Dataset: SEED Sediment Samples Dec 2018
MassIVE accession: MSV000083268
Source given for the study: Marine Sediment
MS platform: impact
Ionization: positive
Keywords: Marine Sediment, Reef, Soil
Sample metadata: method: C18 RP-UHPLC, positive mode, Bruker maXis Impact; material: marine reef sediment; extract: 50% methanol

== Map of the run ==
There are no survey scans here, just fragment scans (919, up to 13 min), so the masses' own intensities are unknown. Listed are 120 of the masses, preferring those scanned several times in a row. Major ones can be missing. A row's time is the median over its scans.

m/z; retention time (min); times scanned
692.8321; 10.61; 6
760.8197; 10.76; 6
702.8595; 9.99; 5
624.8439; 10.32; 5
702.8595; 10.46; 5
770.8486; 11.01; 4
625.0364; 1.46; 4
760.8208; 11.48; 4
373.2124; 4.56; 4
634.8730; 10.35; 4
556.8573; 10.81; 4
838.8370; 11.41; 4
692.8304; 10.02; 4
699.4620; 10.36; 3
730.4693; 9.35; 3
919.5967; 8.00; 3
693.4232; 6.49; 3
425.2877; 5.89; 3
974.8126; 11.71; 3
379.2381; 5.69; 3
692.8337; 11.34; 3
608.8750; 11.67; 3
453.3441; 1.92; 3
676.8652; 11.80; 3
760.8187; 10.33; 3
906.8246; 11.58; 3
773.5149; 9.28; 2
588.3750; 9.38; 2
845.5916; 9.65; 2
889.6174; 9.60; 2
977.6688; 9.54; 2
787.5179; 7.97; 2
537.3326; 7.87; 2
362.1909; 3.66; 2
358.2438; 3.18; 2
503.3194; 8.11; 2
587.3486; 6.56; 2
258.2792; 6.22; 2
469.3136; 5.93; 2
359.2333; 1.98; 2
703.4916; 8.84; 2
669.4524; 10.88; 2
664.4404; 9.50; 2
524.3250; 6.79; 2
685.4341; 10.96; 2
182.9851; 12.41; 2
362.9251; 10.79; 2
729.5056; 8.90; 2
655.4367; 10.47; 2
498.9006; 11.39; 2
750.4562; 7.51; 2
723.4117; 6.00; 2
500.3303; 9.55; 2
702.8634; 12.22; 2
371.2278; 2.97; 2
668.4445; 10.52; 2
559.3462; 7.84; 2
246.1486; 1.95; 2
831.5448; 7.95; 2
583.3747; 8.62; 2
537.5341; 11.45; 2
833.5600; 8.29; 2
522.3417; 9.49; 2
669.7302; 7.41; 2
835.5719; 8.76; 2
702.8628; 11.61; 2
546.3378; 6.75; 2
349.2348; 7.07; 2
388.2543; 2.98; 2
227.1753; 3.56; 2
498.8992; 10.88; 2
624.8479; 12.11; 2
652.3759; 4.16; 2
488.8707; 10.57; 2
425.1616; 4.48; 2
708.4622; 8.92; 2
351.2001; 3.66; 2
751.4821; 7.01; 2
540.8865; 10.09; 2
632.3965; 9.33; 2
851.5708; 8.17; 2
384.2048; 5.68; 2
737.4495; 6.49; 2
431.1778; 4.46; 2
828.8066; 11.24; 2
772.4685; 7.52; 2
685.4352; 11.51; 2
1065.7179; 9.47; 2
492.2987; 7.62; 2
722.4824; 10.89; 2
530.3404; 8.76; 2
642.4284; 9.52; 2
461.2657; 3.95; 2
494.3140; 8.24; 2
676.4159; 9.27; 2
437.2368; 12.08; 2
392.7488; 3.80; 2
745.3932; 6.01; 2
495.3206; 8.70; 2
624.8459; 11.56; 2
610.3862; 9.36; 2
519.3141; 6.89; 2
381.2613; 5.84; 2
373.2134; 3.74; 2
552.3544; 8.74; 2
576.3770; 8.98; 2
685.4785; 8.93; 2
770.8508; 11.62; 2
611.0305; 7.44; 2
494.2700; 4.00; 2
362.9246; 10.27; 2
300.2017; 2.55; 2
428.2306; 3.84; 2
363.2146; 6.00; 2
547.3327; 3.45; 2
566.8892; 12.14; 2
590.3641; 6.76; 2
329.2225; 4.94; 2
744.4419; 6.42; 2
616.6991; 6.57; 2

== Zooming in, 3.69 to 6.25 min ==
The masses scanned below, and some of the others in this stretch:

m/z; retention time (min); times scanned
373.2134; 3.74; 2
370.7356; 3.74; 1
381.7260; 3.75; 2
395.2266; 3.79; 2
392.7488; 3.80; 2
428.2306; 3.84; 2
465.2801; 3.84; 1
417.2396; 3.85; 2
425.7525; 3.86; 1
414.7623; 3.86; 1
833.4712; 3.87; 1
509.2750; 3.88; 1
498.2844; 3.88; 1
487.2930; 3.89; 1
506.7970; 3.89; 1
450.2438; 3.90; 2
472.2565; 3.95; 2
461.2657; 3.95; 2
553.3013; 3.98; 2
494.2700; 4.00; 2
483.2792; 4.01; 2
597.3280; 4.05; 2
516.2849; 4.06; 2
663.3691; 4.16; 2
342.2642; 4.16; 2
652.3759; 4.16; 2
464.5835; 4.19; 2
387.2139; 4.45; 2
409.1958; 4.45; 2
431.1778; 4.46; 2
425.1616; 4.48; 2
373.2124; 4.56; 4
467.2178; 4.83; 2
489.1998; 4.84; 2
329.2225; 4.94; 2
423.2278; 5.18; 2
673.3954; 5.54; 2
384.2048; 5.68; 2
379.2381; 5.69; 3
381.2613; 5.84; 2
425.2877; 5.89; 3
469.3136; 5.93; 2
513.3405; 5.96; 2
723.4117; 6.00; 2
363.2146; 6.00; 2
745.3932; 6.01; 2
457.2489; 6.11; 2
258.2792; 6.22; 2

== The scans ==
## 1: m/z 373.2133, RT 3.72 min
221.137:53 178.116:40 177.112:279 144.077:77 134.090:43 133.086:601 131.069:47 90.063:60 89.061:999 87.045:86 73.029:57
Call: Likely magnesium adduct ion: MgC17H35NO4S+.

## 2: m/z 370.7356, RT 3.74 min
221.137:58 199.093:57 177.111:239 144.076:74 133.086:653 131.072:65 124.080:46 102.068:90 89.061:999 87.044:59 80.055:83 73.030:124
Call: Fragments with one fitting formula: 144.076 C5H10N3O2+, 133.086 C6H13O3+, 87.044 C4H7O2+.

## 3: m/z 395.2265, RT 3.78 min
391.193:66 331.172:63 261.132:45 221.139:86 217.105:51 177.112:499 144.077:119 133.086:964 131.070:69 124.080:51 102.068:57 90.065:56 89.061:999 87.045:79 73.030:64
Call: Likely magnesium adduct ion: MgC18H33N3O5+.

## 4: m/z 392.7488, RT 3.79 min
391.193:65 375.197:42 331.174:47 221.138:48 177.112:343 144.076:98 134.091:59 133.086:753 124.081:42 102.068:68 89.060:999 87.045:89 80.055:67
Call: Fragments with one fitting formula: 144.076 C5H10N3O2+, 133.086 C6H13O3+.

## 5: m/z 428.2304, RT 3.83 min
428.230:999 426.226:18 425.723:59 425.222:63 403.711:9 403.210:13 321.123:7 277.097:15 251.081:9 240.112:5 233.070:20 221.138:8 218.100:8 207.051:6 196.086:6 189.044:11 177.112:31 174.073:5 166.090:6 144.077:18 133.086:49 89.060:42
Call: Fragments with one fitting formula: 144.077 C5H10N3O2+, 133.086 C6H13O3+.

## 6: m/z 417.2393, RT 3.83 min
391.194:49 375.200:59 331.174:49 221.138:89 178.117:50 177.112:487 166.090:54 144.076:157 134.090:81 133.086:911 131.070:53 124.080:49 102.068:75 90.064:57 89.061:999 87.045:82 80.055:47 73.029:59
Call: Likely magnesium adduct ion: MgC13H37N4O9+.

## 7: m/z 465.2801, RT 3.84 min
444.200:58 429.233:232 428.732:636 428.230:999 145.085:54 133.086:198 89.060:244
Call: Fragments with one fitting formula: 145.085 C7H13O3+, 133.086 C6H13O3+, 89.060 C4H9O2+.

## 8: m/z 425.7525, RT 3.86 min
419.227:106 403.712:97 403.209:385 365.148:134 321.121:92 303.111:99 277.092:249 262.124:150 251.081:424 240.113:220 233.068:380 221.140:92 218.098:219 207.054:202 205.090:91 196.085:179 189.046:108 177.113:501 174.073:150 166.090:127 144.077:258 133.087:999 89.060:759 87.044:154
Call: Fragments with one fitting formula: 144.077 C5H10N3O2+, 89.060 C4H9O2+, 87.044 C4H7O2+.

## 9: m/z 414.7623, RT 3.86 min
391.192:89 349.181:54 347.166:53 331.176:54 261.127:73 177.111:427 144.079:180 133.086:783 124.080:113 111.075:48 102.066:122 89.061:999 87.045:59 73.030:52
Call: Fragments with one fitting formula: 133.086 C6H13O3+, 102.066 C3H8N3O+.

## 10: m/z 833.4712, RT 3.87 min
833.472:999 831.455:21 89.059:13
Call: Best ion formula, uncertain: C36H74NaO19+. A better scan would help confirm this.

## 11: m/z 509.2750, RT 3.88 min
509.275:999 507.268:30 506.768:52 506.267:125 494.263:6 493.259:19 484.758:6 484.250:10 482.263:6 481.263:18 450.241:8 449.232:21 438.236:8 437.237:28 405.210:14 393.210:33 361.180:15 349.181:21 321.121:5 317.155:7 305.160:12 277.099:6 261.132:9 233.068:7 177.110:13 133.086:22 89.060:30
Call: Fragments with one fitting formula: 133.086 C6H13O3+, 89.060 C4H9O2+.

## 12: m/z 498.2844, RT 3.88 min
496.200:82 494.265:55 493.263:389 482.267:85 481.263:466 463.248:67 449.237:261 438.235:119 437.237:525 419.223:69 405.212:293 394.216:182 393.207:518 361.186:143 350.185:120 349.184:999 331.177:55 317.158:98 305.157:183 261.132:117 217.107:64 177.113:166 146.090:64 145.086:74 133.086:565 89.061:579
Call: Fragments with one fitting formula: 145.086 C7H13O3+, 133.086 C6H13O3+.

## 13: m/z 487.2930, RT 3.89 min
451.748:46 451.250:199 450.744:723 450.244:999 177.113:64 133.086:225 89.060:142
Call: Fragments with one fitting formula: 133.086 C6H13O3+, 89.060 C4H9O2+.

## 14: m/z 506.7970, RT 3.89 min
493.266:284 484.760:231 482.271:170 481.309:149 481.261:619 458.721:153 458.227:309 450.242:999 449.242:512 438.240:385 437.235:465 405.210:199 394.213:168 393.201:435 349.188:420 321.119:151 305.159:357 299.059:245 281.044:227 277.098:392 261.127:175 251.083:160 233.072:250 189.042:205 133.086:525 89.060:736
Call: Fragments with one fitting formula: 133.086 C6H13O3+, 89.060 C4H9O2+.

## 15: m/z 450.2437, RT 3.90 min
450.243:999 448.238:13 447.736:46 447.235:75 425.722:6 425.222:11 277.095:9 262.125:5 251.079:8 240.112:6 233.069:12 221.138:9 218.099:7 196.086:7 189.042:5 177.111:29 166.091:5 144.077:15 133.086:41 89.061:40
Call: Fragments with one fitting formula: 144.077 C5H10N3O2+, 133.086 C6H13O3+.

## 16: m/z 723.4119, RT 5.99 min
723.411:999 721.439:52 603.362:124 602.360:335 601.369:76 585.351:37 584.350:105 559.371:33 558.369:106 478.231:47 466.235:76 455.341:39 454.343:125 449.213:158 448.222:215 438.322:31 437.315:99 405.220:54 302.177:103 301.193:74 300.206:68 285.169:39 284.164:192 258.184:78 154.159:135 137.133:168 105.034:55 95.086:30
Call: Likely formula C43H54N4O6 ([M+H]+, ion C43H55N4O6+).
Peak assignments: m/z 95.086 C7H11+; m/z 105.034 C7H5O+; m/z 137.133 C10H17+; m/z 154.159 C10H20N+; m/z 258.184 C17H24NO+; m/z 284.164 C18H22NO2+; m/z 300.206 C18H26N3O+; m/z 302.177 C21H22N2+•; m/z 405.220 C30H29O+; m/z 437.315 C28H41N2O2+; m/z 438.322 C25H44NO5+; m/z 448.222 C26H30N3O4+; m/z 454.343 C28H44N3O2+; m/z 455.341 C32H43N2+; m/z 478.231 C27H32N3O5+; m/z 558.369 C35H48N3O3+; m/z 584.350 C41H46NO2+; m/z 723.411 precursor

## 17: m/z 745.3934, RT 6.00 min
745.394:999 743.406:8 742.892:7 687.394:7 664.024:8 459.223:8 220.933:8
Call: Elutes with scan 16, and together they fit one molecule, C43H54N4O6, as [M+H]+ there and [M+Na]+ here. That would make the ion C43H54N4NaO6+.

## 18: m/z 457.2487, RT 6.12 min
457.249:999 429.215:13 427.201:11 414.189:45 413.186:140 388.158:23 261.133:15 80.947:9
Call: Likely formula C29H32N2O3 ([M+H]+, ion C29H33N2O3+). A better scan would help confirm this.
Peak assignments: m/z 413.186 C26H25N2O3+; m/z 427.201 C27H27N2O3+; m/z 457.249 precursor

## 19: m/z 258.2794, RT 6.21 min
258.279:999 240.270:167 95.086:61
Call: Composition C16H36NO+; not identified further. A better scan would help confirm this.

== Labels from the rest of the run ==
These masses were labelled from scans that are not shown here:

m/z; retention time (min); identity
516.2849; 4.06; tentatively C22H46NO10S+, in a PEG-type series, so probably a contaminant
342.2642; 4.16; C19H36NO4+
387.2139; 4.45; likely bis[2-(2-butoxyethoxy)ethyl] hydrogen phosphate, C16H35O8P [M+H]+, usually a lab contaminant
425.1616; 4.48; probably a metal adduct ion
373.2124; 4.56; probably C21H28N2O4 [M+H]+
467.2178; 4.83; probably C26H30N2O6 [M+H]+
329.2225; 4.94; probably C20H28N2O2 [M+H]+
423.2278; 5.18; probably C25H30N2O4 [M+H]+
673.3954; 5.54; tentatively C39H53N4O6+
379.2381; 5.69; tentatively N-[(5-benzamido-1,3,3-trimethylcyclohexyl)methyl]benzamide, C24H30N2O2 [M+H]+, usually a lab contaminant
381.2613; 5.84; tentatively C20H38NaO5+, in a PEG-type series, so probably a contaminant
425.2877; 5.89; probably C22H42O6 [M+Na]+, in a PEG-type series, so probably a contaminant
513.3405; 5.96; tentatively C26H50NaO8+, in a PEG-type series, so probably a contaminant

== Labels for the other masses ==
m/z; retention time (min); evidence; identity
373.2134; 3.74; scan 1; probably a magnesium adduct ion, in a PEG-type series, so probably a contaminant
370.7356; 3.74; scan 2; unknown
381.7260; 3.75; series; likely an ethoxylated polymer, one of a series 44.026 Da apart in neutral mass
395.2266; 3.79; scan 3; probably a magnesium adduct ion, in a PEG-type series, so probably a contaminant
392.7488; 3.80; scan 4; unknown
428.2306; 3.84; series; likely an ethoxylated polymer, one of a series 44.026 Da apart in neutral mass
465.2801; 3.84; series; likely an ethoxylated polymer, one of a series 44.026 Da apart in neutral mass
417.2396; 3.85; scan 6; probably a magnesium adduct ion, in a PEG-type series, so probably a contaminant
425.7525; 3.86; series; likely an ethoxylated polymer, one of a series 44.026 Da apart in neutral mass
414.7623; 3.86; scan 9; unknown
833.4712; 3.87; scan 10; tentatively C36H74NaO19+
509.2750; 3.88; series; likely an ethoxylated polymer, one of a series 44.026 Da apart in neutral mass
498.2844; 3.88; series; likely an ethoxylated polymer, one of a series 44.026 Da apart in neutral mass
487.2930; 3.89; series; likely an ethoxylated polymer, one of a series 44.026 Da apart in neutral mass
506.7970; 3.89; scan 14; unknown
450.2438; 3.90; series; likely an ethoxylated polymer, one of a series 44.026 Da apart in neutral mass
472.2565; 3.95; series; likely an ethoxylated polymer, one of a series 44.026 Da apart in neutral mass
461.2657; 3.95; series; likely an ethoxylated polymer, one of a series 44.026 Da apart in neutral mass
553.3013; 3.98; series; likely an ethoxylated polymer, one of a series 44.026 Da apart in neutral mass
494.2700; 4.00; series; likely an ethoxylated polymer, one of a series 44.026 Da apart in neutral mass
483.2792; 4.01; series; likely an ethoxylated polymer, one of a series 44.026 Da apart in neutral mass
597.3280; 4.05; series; likely an ethoxylated polymer, one of a series 44.026 Da apart in neutral mass
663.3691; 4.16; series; likely an ethoxylated polymer, one of a series 44.026 Da apart in neutral mass
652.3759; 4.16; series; likely an ethoxylated polymer, one of a series 44.026 Da apart in neutral mass
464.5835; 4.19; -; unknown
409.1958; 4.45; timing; probably [M+Na]+ of the molecule that gives 387.2139 (C16H35O8P), usually a lab contaminant
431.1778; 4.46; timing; probably [M+2Na-H]+ of the molecule that gives 387.2139 (C16H35O8P), usually a lab contaminant
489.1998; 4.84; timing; probably [M+Na]+ of the molecule that gives 467.2178 (C26H30N2O6)
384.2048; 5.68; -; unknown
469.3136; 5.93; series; likely an ethoxylated polymer, one of a series 44.026 Da apart in neutral mass
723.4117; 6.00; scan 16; probably C43H54N4O6 [M+H]+
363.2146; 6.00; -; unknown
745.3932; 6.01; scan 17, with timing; probably [M+Na]+ of the molecule that gives 723.4117 (C43H54N4O6)
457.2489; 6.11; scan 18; probably C29H32N2O3 [M+H]+
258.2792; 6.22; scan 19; probably C16H36NO+

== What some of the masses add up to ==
- At 4.45 min, 3 masses probably come from one molecule, likely bis[2-(2-butoxyethoxy)ethyl] hydrogen phosphate (C16H35O8P), usually a lab contaminant: 387.2139 [M+H]+, 409.1958 [M+Na]+ and 431.1778 [M+2Na-H]+.
- At 4.83 min, 2 masses probably come from one molecule, C26H30N2O6: 467.2178 [M+H]+ and 489.1998 [M+Na]+.
- At 6.00 min, 2 masses probably come from one molecule, C43H54N4O6: 723.4117 [M+H]+ and 745.3932 [M+Na]+.